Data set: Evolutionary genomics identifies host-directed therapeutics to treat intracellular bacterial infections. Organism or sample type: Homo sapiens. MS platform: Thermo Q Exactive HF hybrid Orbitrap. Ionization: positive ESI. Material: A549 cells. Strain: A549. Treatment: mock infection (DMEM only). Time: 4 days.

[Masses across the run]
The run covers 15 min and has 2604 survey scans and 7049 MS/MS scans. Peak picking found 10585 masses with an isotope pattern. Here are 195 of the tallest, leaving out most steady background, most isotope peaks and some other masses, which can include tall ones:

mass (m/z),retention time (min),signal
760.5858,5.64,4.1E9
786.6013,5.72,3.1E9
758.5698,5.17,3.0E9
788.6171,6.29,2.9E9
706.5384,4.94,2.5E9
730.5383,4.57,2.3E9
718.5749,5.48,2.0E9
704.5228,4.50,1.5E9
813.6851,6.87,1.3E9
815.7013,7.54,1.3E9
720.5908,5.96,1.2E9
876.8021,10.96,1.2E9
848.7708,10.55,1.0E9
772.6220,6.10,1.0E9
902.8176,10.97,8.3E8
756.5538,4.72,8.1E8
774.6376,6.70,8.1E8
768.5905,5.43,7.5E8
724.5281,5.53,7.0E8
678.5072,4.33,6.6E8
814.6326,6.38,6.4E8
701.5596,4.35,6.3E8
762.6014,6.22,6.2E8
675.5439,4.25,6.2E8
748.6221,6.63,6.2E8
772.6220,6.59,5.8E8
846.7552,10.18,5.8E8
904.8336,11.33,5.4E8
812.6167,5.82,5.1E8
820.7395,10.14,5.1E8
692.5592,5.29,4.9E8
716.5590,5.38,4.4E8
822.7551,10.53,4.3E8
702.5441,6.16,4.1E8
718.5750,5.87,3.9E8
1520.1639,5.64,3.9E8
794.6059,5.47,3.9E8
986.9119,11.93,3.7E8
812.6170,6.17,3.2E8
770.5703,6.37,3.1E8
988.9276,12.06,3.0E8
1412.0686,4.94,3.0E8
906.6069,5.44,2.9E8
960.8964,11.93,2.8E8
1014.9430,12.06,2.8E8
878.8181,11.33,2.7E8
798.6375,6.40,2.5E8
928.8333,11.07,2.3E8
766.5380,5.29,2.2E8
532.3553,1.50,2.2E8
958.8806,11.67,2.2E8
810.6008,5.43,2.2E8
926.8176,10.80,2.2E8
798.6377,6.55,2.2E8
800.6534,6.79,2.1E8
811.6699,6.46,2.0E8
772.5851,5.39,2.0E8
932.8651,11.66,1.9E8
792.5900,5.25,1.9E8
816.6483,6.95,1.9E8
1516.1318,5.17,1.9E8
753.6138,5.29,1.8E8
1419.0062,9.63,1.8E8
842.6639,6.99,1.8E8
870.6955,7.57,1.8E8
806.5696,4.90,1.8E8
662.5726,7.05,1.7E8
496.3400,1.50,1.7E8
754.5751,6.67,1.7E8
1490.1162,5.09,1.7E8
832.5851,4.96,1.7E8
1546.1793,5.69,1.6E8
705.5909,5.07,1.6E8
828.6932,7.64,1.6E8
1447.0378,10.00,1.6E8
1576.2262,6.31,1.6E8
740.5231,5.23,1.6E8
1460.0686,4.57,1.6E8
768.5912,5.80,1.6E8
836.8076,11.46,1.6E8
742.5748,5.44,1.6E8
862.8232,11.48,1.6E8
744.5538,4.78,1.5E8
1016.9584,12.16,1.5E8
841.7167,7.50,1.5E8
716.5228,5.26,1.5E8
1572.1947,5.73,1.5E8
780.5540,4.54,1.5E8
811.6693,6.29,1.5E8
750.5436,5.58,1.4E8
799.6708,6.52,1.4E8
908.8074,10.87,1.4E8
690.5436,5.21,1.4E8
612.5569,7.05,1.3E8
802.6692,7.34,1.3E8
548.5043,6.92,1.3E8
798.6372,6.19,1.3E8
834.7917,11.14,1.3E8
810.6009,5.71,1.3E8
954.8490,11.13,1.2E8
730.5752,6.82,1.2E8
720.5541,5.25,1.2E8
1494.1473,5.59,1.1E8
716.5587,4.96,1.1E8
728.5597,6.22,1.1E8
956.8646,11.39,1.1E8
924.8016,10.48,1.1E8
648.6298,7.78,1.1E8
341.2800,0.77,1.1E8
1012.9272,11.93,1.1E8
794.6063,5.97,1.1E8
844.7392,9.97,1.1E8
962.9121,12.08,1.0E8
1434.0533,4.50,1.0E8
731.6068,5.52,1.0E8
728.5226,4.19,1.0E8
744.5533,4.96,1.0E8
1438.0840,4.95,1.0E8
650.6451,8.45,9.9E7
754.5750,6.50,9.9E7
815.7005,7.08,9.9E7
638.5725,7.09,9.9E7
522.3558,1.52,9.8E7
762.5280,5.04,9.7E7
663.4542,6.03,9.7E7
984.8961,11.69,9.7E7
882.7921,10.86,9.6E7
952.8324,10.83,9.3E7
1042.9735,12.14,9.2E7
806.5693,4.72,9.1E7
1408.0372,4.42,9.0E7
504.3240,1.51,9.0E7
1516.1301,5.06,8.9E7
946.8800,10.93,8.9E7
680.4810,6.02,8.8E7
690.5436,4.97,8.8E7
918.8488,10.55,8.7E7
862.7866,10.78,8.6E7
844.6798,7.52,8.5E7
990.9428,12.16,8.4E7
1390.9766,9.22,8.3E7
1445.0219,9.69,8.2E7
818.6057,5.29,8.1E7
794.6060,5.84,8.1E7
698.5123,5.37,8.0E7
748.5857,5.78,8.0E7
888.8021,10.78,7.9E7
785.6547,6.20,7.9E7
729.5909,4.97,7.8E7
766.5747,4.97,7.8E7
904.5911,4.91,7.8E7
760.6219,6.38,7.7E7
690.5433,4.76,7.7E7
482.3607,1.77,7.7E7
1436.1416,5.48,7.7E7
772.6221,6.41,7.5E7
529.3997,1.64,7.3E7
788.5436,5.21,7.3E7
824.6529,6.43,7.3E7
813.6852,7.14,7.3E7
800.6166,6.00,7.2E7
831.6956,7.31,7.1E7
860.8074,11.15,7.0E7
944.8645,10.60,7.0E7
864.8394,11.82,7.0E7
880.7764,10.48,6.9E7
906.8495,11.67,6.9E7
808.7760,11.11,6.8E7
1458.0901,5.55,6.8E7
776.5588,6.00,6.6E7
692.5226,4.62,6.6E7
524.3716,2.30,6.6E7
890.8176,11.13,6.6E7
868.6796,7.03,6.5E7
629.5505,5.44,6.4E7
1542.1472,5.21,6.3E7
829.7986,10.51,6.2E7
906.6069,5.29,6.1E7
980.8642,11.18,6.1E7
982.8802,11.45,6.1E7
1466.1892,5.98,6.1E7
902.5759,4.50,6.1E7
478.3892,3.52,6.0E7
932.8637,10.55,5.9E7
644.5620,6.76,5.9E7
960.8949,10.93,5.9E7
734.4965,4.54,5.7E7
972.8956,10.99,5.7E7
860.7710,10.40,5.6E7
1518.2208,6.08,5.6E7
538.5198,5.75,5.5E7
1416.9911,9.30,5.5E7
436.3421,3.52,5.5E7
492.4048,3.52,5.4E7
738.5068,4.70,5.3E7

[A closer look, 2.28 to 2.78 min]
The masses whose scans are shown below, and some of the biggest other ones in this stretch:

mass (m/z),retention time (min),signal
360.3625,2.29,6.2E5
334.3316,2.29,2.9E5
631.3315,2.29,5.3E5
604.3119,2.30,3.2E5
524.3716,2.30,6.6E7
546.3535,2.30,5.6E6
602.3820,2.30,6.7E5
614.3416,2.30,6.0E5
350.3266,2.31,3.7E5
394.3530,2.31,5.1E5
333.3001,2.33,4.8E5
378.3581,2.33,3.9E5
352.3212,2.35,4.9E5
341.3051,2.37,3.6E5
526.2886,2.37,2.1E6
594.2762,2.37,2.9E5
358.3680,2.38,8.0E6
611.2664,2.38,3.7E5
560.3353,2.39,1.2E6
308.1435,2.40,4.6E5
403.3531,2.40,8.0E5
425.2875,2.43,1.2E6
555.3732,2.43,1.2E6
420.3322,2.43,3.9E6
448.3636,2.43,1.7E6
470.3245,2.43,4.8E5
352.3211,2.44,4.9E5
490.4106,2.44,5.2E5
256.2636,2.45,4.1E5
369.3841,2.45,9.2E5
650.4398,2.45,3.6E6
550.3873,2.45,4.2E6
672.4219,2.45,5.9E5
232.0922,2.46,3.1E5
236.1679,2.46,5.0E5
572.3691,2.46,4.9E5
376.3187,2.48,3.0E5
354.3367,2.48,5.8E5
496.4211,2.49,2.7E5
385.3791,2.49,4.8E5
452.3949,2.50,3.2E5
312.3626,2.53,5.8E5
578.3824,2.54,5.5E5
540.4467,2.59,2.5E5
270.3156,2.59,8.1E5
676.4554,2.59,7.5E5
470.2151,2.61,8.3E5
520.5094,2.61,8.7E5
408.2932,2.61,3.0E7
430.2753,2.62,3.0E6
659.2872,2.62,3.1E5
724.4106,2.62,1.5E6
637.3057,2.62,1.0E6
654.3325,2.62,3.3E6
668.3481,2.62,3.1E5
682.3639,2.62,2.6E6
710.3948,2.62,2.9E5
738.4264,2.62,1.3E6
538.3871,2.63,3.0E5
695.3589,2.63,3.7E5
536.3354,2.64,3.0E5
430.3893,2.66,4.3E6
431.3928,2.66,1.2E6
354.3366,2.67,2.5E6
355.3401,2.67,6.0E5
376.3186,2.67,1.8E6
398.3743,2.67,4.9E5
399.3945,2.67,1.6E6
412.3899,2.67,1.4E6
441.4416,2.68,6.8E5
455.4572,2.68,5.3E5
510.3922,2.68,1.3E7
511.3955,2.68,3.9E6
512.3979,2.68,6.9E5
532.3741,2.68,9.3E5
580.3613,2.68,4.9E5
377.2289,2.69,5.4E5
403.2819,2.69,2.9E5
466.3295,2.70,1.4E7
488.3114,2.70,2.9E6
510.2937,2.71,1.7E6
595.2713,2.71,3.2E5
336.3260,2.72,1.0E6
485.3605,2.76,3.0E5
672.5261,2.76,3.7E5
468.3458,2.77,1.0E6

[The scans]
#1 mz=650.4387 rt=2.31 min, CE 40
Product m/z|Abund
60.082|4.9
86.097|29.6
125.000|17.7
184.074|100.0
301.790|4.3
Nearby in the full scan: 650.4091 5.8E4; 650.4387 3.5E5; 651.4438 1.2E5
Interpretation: Likely the lipid PC 25:1;O (C33H65NO9P, [M]+).
Fragment ions: m/z 184.074 C5H15NO4P+ | m/z 125.000 C2H6O4P+ | m/z 86.097 C5H12N+ | m/z 60.082 C3H10N+

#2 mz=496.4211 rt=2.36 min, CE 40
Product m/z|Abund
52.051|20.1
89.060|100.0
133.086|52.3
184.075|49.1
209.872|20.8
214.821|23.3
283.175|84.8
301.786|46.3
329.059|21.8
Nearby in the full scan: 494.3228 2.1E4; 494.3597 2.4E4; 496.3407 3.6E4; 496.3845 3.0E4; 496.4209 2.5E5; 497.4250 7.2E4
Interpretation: Low-mass fragments fit 133.086 C6H13O3+, 89.060 C4H9O2+. Commonly read as 133.086 (polyethylene glycol unit), 89.060 (polyethylene glycol unit), though other structures fit.

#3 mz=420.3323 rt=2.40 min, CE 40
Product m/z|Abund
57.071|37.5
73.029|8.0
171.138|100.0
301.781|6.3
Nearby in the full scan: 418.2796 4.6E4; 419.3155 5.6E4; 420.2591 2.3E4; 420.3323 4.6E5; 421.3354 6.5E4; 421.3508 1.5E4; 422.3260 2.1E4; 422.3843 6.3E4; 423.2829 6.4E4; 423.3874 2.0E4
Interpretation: Likely Triethylene glycol bis(2-ethylhexanoate), CCCCC(CC)C(=O)OCCOCCOCCOC(=O)C(CC)CCCC (C22H42O6, [M+NH4]+).
Structure candidates for C22H42O6 [M+NH4]+, most likely first: Triethylene glycol bis(2-ethylhexanoate), CCCCC(CC)C(=O)OCCOCCOCCOC(=O)C(CC)CCCC (85%) | something else (15%)
Fragment ions: m/z 171.138 C10H19O2+ from *CCOC(=O)C(CC)CCCC | m/z 73.029 C3H5O2+ | m/z 57.071 C4H9+ from *CCCC

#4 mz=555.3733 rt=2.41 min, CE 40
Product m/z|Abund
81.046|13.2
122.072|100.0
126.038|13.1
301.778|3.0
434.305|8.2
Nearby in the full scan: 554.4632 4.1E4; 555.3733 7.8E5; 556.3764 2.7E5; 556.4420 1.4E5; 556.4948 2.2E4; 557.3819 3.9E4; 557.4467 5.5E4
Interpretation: Tentative composition C32H51N4O2S+.
Structure candidates for C32H51N4O2S [M]+, most likely first: CCCCCC=CCC=CCCCCCCCCCC(=O)OCCc1sc[n+](Cc2cnc(C)nc2N)c1C (in silico) (10%) | CCCCCC=CCC=CCCCCCCCCCC(=O)Nc1nc(C)ncc1C[n+]1csc(CCO)c1C (in silico) (3%) | something else (87%)
Fragment ions: m/z 126.038 C6H8NS+ | m/z 122.072 C6H8N3+ | m/z 81.046 C4H5N2+

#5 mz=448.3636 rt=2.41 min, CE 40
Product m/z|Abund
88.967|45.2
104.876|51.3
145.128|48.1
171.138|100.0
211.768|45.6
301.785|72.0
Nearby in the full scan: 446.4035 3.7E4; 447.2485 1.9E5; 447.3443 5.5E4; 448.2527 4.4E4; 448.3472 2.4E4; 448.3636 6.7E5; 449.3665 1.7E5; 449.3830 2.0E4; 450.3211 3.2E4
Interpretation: Tentative composition C24H50NO6+. Much of the strong signal is not assigned to this ion.

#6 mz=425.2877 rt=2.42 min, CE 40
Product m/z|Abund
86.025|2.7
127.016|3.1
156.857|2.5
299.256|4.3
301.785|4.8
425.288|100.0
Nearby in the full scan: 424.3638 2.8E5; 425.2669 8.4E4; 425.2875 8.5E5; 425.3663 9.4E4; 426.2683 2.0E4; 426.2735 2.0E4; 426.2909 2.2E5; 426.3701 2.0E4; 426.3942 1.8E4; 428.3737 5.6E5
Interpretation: Comes out with scan 3, and the two masses fit one molecule, C22H42O6, as [M+NH4]+ there and [M+Na]+ here. The ion is then C22H42NaO6+.

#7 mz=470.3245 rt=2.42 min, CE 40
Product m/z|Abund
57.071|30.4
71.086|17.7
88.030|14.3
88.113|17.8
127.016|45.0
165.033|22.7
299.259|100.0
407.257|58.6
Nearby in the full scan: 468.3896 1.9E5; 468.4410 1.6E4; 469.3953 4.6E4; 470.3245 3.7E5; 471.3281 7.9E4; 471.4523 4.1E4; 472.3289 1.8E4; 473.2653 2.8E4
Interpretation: Low-mass fragments fit 88.113 C5H14N+, 71.086 C5H11+.

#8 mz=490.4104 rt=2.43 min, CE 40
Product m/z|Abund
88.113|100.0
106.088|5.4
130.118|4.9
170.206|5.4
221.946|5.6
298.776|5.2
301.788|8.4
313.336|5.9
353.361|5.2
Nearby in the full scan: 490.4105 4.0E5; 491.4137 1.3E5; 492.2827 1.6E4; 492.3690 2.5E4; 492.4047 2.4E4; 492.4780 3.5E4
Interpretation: Low-mass fragments fit 88.113 C5H14N+. Tentative formulas, best first: C27H56NO6+ 0.61.

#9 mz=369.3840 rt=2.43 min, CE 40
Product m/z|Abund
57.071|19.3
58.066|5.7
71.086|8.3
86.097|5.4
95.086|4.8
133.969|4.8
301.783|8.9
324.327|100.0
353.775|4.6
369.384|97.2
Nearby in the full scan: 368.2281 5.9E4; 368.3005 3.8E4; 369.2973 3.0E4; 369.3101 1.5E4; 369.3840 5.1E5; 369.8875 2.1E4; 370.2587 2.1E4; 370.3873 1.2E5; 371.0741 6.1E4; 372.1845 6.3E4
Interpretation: Low-mass fragments fit 86.097 C5H12N+, 71.086 C5H11+.

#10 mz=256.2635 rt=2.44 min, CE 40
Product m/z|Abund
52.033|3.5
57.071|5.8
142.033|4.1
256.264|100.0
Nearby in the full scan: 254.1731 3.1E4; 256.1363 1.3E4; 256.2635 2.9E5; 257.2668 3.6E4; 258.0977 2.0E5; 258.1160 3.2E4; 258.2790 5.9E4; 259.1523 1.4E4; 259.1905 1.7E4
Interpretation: The ion is C16H34NO+. Possibly formed in the source.

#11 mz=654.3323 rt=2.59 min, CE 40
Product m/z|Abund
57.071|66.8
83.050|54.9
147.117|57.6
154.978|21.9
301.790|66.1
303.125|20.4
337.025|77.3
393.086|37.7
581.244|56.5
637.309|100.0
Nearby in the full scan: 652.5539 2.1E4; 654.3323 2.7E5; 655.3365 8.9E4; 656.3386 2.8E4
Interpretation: Tentative composition C33H54NO8P2+. A better scan would help confirm this.

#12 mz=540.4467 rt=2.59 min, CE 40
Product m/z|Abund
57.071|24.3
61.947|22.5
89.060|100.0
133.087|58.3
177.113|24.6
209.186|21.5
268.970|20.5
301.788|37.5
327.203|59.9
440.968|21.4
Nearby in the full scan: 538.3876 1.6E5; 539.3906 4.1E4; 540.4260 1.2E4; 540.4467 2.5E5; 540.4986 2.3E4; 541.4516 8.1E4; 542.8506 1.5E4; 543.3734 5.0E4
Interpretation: Tentatively CCCCCCCCCCCCCCOCCOCCOCCOCCOCCOCCOCCO or a related isomer (C28H58O8, [M+NH4]+).
Fragment ions: m/z 327.203 C14H31O8+ | m/z 57.071 C4H9+

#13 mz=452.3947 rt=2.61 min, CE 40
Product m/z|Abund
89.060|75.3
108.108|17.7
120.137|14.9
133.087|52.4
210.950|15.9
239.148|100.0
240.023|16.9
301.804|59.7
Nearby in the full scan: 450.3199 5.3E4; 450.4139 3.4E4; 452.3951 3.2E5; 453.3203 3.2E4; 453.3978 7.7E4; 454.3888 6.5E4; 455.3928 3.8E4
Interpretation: The ion is C24H54NO6+. A better scan would help confirm this.

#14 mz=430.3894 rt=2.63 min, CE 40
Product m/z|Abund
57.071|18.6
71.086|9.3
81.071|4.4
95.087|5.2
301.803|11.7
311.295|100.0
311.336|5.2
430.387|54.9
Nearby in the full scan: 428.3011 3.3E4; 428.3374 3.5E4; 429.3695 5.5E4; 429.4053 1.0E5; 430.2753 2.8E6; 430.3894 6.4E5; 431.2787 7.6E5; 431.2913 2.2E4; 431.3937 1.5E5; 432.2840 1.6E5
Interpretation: The ion is C25H52NO4+. The spectrum may be mixed.

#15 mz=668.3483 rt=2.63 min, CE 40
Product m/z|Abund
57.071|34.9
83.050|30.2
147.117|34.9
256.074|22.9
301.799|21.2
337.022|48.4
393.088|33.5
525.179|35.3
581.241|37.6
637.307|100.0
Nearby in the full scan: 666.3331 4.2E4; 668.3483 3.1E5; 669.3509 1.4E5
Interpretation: Low-mass fragments fit 83.050 C5H7O+, 57.071 C4H9+.

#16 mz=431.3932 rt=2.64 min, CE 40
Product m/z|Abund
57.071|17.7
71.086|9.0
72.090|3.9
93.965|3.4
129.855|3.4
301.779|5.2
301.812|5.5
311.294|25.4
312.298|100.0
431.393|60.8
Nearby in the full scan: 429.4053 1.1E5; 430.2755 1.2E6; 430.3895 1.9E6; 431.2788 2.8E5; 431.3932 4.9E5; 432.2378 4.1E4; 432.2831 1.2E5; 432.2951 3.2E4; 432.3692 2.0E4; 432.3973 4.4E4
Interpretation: The ion is C25H52NO4+. What was isolated is the M+1 isotope of that ion.

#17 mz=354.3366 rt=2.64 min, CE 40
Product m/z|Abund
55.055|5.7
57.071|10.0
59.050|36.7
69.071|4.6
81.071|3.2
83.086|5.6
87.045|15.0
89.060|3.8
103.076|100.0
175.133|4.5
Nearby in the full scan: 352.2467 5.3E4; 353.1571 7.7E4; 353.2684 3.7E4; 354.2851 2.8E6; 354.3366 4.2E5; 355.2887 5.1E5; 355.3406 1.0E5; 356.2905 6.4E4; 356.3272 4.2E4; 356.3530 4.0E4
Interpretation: Tentative composition C22H44NO2+. The spectrum may be mixed.
Fragment ions: m/z 103.076 C5H11O2+ | m/z 87.045 C4H7O2+ | m/z 83.086 C6H11+ | m/z 69.071 C5H9+ | m/z 59.050 C3H7O+ | m/z 57.071 C4H9+ | m/z 55.055 C4H7+

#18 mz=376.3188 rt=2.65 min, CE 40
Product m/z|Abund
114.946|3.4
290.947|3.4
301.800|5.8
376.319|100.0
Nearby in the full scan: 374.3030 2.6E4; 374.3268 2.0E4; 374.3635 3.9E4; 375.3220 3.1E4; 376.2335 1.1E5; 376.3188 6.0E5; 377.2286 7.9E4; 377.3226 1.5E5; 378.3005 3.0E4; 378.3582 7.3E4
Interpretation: The ion is C22H43NNaO2+. This ion alone may not settle the call.

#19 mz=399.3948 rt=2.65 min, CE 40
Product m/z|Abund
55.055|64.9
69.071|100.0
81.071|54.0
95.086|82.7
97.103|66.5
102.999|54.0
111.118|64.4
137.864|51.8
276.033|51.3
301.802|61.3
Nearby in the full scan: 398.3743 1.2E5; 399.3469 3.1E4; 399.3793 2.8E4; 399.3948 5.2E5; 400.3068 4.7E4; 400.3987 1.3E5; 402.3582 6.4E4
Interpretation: Tentative composition C24H51N2O2+. A better scan would help confirm this.
Fragment ions: m/z 111.118 C8H15+ | m/z 97.103 C7H13+ | m/z 95.086 C7H11+ | m/z 81.071 C6H9+ | m/z 69.071 C5H9+ | m/z 55.055 C4H7+

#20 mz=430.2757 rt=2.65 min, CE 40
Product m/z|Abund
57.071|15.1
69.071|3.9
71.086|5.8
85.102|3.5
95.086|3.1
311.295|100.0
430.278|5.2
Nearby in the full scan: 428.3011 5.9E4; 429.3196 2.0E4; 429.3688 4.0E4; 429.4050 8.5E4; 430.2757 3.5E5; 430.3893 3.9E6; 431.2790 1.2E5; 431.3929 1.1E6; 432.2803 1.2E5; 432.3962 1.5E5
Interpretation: The ion is C24H41NNaO2S+. This ion alone may not settle the call. The spectrum may be mixed.

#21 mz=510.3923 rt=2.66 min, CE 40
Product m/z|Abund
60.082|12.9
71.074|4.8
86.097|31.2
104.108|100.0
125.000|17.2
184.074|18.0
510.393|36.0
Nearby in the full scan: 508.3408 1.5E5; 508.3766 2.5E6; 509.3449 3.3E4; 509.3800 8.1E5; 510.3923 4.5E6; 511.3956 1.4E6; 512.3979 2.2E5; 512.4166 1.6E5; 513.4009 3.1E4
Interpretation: Ion C26H57NO6P+, likely [M+H]+ of C26H56NO6P; structure open. Class: Glycerophospholipids.
Fragment ions: m/z 510.393 precursor | m/z 184.074 C5H15NO4P+ | m/z 125.000 C2H6O4P+ | m/z 104.108 C5H14NO+ | m/z 86.097 C5H12N+ | m/z 60.082 C3H10N+

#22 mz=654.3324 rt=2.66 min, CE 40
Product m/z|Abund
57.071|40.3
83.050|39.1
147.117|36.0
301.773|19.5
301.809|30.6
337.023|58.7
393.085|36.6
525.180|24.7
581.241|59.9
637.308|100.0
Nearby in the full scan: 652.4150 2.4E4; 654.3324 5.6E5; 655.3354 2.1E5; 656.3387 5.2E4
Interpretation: Tentative composition C33H54NO8P2+. A better scan would help confirm this.

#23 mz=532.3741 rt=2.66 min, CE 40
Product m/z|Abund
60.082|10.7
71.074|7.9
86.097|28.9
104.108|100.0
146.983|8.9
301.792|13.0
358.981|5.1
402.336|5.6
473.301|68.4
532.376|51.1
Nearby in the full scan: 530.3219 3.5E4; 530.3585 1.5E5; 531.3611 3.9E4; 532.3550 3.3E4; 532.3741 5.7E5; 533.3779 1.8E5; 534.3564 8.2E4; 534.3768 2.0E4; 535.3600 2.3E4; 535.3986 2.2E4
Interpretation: Comes out with scan 21, and together they fit one molecule, C26H56NO6P, as [M+H]+ there and [M+Na]+ here. Likely the lipid LPC O-18:0 (C26H56NO6P, [M+Na]+).
Fragment ions: m/z 532.376 precursor | m/z 146.983 C2H5NaO4P+ | m/z 104.108 C5H14NO+ | m/z 86.097 C5H12N+ | m/z 60.082 C3H10N+

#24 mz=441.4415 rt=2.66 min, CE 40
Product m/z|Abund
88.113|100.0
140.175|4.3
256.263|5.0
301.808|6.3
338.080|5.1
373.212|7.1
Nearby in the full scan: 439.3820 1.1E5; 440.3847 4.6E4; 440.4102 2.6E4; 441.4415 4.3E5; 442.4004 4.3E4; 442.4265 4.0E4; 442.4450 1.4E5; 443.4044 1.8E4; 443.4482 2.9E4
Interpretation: Low-mass fragments fit 88.113 C5H14N+. Tentative formulas, best first: C27H57N2O2+ 0.32.

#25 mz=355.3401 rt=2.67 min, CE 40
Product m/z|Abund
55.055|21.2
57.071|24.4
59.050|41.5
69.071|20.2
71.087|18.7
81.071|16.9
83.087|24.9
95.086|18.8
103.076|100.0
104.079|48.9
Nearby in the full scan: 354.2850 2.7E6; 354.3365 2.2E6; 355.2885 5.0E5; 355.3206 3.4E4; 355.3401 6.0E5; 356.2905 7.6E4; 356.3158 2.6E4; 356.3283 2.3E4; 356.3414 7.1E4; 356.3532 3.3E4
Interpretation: The ion is C22H44NO2+. What was isolated is the M+1 isotope of that ion.

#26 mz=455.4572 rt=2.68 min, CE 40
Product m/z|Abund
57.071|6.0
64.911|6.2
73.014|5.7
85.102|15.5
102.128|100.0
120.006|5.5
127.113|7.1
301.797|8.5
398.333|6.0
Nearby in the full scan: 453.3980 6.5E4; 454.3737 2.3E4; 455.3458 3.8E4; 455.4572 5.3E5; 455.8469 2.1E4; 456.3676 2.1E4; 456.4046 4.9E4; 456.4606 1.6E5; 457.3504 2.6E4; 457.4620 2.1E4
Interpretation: Tentative formulas, best first: C28H59N2O2+ 0.64. If right, neutral C28H58N2O2, [M+H]+. If C28H59N2O2+: fragments: 127.113 C8H15O+, 102.128 C6H16N+, 85.102 C6H13+, 57.071 C4H9+.

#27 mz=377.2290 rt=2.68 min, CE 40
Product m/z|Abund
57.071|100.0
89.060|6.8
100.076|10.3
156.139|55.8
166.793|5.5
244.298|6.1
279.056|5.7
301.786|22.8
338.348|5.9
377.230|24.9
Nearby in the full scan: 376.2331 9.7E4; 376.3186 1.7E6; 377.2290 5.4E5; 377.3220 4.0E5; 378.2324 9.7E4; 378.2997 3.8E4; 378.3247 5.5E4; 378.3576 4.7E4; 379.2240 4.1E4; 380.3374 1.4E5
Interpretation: Low-mass fragments fit 100.076 C5H10NO+, 89.060 C4H9O2+, 57.071 C4H9+.

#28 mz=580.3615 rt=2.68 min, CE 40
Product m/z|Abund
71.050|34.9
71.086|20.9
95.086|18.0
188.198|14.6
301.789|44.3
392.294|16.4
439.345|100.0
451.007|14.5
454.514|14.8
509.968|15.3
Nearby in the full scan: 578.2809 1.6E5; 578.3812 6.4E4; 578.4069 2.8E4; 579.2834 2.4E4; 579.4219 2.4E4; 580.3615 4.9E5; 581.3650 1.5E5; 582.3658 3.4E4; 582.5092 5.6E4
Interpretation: Tentative composition C28H55NO9P+. A better scan would help confirm this.
Fragment ions: m/z 439.345 C26H47O5+ | m/z 392.294 C20H43NO4P+ | m/z 95.086 C7H11+ | m/z 71.086 C5H11+ | m/z 71.050 C4H7O+

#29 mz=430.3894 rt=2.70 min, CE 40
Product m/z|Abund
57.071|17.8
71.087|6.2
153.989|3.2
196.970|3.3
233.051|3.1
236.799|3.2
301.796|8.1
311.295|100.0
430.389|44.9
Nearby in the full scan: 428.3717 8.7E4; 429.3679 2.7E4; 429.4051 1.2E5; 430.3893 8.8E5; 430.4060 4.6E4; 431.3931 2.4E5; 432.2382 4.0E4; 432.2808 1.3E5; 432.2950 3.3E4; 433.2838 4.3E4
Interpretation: Tentative composition C25H52NO4+. A better scan would help confirm this.

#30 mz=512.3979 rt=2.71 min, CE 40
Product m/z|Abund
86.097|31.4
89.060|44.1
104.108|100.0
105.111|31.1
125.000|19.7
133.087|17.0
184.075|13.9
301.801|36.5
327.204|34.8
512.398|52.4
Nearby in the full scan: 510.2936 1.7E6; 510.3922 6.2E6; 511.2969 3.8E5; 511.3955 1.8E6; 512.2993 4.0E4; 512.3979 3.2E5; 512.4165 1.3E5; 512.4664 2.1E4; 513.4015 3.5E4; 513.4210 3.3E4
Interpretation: Low-mass fragments fit 133.087 C6H13O3+, 104.108 C5H14NO+, 89.060 C4H9O2+, 86.097 C5H12N+. Commonly read as 133.087 (polyethylene glycol unit), 104.108 (choline), 89.060 (polyethylene glycol unit), though other structures fit.

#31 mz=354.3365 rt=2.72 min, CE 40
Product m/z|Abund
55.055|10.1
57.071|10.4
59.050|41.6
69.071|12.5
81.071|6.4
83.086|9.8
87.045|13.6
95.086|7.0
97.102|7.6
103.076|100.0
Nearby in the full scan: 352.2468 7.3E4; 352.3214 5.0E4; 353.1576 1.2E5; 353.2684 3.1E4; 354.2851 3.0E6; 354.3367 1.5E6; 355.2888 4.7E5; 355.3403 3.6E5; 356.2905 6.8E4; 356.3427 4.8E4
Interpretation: Tentative composition C22H44NO2+. The spectrum may be mixed.
Fragment ions: m/z 103.076 C5H11O2+ | m/z 97.102 C7H13+ | m/z 95.086 C7H11+ | m/z 87.045 C4H7O2+ | m/z 83.086 C6H11+ | m/z 81.071 C6H9+ | m/z 69.071 C5H9+ | m/z 59.050 C3H7O+ | m/z 57.071 C4H9+ | m/z 55.055 C4H7+

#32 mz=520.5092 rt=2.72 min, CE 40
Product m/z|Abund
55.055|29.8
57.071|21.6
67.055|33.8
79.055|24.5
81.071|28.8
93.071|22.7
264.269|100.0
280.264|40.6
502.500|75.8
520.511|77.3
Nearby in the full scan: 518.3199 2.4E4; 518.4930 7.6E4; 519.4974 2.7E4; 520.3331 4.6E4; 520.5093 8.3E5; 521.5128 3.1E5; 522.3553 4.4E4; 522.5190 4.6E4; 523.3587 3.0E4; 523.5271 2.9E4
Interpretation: The ion is C34H66NO2+.
Fragment ions: m/z 520.511 precursor | m/z 502.500 C34H64NO+ loss of H2O | m/z 93.071 C7H9+ | m/z 81.071 C6H9+ | m/z 79.055 C6H7+ | m/z 67.055 C5H7+ | m/z 57.071 C4H9+ | m/z 55.055 C4H7+

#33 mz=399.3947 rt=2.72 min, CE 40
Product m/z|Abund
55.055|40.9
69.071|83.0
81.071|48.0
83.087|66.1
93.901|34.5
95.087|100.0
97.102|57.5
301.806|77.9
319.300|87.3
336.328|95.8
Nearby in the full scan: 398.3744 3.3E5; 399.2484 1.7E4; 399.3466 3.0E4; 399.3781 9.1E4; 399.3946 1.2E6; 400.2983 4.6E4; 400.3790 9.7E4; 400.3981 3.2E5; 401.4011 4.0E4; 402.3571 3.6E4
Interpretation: Tentative composition C24H51N2O2+. A better scan would help confirm this.
Fragment ions: m/z 336.328 C22H42NO+ | m/z 97.102 C7H13+ | m/z 95.087 C7H11+ | m/z 83.087 C6H11+ | m/z 81.071 C6H9+ | m/z 69.071 C5H9+ | m/z 55.055 C4H7+

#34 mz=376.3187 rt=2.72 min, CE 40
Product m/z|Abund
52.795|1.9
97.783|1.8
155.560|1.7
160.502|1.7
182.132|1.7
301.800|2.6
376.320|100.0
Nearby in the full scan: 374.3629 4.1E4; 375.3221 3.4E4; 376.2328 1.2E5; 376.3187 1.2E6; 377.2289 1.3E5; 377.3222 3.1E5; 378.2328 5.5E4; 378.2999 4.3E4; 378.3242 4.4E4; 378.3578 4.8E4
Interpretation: The ion is C22H43NNaO2+. This ion alone may not settle the call.

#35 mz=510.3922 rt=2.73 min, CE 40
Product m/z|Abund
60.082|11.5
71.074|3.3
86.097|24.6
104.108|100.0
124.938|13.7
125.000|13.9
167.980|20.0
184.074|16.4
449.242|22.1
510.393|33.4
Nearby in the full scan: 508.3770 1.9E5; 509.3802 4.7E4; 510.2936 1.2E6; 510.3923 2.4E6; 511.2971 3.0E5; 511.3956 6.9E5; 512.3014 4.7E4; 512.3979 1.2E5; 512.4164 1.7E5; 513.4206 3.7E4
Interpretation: Elutes with scan 23, and together they fit one molecule, C26H56NO6P, as [M+Na]+ there and [M+H]+ here. The ion is then C26H57NO6P+.
Fragment ions: m/z 510.393 precursor | m/z 184.074 C5H15NO4P+ | m/z 125.000 C2H6O4P+ | m/z 104.108 C5H14NO+ | m/z 86.097 C5H12N+ | m/z 60.082 C3H10N+

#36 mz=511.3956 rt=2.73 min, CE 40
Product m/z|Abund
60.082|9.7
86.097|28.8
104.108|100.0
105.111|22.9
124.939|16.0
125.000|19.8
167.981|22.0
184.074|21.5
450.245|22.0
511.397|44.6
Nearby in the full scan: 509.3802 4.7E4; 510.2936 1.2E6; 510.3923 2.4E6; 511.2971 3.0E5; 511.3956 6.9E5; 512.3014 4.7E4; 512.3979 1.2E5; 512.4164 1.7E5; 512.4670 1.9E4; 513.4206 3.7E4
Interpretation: Tentatively the lipid PC O-18:0 (C26H56NO6P, [M+H]+). What was isolated is the M+1 isotope of that ion.

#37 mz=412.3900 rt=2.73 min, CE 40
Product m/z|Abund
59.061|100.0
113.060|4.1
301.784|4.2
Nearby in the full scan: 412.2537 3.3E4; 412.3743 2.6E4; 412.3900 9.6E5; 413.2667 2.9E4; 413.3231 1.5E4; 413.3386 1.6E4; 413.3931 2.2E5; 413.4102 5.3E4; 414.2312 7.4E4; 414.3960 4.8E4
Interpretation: Tentative formulas, best first: C24H50N3O2+ 0.69. If right, neutral C24H49N3O2, [M+H]+. If C24H50N3O2+: assigned product ions: 113.060 C6H9O2+, 59.061 C2H7N2+.

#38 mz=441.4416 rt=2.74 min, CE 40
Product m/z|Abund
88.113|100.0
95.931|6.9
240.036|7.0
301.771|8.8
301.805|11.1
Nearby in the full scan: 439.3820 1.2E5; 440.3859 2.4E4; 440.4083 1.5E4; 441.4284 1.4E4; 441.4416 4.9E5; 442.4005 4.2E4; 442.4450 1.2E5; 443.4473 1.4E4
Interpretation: Low-mass fragments fit 88.113 C5H14N+. Tentative formulas, best first: C27H57N2O2+ 0.27.

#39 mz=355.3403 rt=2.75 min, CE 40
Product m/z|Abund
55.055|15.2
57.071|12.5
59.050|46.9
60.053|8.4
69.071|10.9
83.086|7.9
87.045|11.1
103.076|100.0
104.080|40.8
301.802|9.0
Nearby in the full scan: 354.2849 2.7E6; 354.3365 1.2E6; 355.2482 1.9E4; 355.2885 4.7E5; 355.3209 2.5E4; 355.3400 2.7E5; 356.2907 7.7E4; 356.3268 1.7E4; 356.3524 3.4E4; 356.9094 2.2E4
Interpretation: The ion is C22H44NO2+. What was isolated is the M+1 isotope of that ion. The spectrum may be mixed.

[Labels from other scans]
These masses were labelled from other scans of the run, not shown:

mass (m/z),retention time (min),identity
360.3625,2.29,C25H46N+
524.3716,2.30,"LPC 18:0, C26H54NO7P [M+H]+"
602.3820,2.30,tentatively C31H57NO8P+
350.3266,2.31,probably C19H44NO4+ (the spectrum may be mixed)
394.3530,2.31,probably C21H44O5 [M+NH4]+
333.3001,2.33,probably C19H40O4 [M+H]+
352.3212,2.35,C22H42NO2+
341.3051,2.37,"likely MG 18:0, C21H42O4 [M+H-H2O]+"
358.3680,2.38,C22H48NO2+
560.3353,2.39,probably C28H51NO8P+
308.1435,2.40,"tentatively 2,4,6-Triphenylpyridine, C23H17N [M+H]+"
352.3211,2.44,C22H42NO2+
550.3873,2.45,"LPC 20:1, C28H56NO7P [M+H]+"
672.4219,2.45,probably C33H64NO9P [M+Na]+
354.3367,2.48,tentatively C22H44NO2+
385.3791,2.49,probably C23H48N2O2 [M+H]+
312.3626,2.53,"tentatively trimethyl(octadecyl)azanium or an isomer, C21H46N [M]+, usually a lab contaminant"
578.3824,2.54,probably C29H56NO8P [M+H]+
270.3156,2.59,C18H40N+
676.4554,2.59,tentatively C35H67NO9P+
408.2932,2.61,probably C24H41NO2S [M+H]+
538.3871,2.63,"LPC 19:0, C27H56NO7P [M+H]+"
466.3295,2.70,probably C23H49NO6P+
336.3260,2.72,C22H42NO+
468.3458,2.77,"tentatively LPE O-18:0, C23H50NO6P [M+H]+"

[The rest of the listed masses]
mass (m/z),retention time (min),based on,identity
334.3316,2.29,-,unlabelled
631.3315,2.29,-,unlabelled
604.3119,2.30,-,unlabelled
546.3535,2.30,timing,probably [M+Na]+ of the molecule that gives 524.3716 (LPC 18:0)
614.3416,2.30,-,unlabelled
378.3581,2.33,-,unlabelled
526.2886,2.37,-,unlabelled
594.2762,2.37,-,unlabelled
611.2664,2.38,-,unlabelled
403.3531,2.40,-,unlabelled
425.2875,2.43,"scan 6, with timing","probably [M+Na]+ of the molecule that gives 420.3322 (likely Triethylene glycol bis(2-ethylhexanoate)), usually a lab contaminant"
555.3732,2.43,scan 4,tentatively C32H51N4O2S+
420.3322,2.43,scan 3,"likely Triethylene glycol bis(2-ethylhexanoate), C22H42O6 [M+NH4]+, usually a lab contaminant"
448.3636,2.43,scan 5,tentatively C24H50NO6+ (the spectrum may be mixed)
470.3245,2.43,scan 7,unlabelled
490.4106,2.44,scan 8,unlabelled
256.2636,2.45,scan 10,probably C16H34NO+
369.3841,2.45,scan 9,unlabelled
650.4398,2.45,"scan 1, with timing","likely PC 25:1;O, C33H65NO9P [M]+, though it may just be [M+H]+ of the molecule that gives 672.4219 (C33H64NO9P)"
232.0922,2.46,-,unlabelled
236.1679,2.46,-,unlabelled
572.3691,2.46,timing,probably [M+Na]+ of the molecule that gives 550.3873 (LPC 20:1)
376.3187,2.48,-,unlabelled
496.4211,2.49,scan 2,unlabelled
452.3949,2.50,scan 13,probably C24H54NO6+
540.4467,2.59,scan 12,"tentatively CCCCCCCCCCCCCCOCCOCCOCCOCCOCCOCCOCCO or an isomer, C28H58O8 [M+NH4]+, usually a lab contaminant"
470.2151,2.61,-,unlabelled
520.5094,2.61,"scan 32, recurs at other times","C34H66NO2+ (perhaps background, or a peak's tail)"
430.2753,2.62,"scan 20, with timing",probably [M+Na]+ of the molecule that gives 408.2932 (C24H41NO2S)
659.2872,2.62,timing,probably [M+Na]+ of the molecule that gives 654.3325 (tentatively C33H50O8P2)
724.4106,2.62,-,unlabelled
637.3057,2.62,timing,probably [M+H]+ of the molecule that gives 654.3325 (tentatively C33H50O8P2)
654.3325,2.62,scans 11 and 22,"tentatively C33H54NO8P2+, which with 637.3057 and 659.2872 fits [M+NH4]+ of C33H50O8P2"
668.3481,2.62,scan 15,unlabelled
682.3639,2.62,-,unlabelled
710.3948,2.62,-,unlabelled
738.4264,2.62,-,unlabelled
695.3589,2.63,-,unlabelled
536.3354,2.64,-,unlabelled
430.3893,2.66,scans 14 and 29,probably C25H52NO4+ (the spectrum may be mixed)
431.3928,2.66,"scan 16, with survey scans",probably an isotope peak of 430.3893
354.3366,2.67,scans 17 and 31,tentatively C22H44NO2+ (the spectrum may be mixed)
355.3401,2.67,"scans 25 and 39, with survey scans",probably an isotope peak of 354.3366
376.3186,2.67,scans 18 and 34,probably C22H43NNaO2+
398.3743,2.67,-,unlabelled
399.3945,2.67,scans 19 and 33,tentatively C24H51N2O2+
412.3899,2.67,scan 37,unlabelled
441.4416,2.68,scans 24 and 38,unlabelled
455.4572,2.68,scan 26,unlabelled
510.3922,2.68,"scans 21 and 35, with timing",probably [M+H]+ of the molecule that gives 532.3741 (likely LPC O-18:0)
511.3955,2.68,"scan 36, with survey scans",probably an isotope peak of 510.3922
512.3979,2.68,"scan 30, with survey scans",probably an isotope peak of 510.3922
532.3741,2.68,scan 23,"likely LPC O-18:0, C26H56NO6P [M+Na]+"
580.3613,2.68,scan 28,tentatively C28H55NO9P+
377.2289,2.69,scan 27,unlabelled
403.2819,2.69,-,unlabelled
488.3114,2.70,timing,probably [M+Na]+ of the molecule that gives 466.3295 (C23H48NO6P)
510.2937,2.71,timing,probably [M+2Na-H]+ of the molecule that gives 466.3295 (C23H48NO6P)
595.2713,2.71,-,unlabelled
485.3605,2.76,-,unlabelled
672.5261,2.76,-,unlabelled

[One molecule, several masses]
- At 2.30 min, 2 masses probably come from one molecule, LPC 18:0 (C26H54NO7P): 524.3716 [M+H]+ and 546.3535 [M+Na]+.
- At 2.43 min, 2 masses probably come from one molecule, likely Triethylene glycol bis(2-ethylhexanoate) (C22H42O6), usually a lab contaminant: 420.3322 [M+NH4]+ and 425.2875 [M+Na]+.
- At 2.45 min, 2 masses probably come from one molecule, LPC 20:1 (C28H56NO7P): 550.3873 [M+H]+ and 572.3691 [M+Na]+.
- At 2.61 min, 2 masses probably come from one molecule, C24H41NO2S: 408.2932 [M+H]+ and 430.2753 [M+Na]+.
- At 2.62 min, 3 masses probably come from one molecule, C33H50O8P2: 654.3325 [M+NH4]+, 637.3057 [M+H]+ and 659.2872 [M+Na]+.
- At 2.68 min, 2 masses probably come from one molecule, likely LPC O-18:0 (C26H56NO6P): 532.3741 [M+Na]+ and 510.3922 [M+H]+.
- At 2.70 min, 3 masses probably come from one molecule, C23H48NO6P: 466.3295 [M+H]+, 488.3114 [M+Na]+ and 510.2937 [M+2Na-H]+.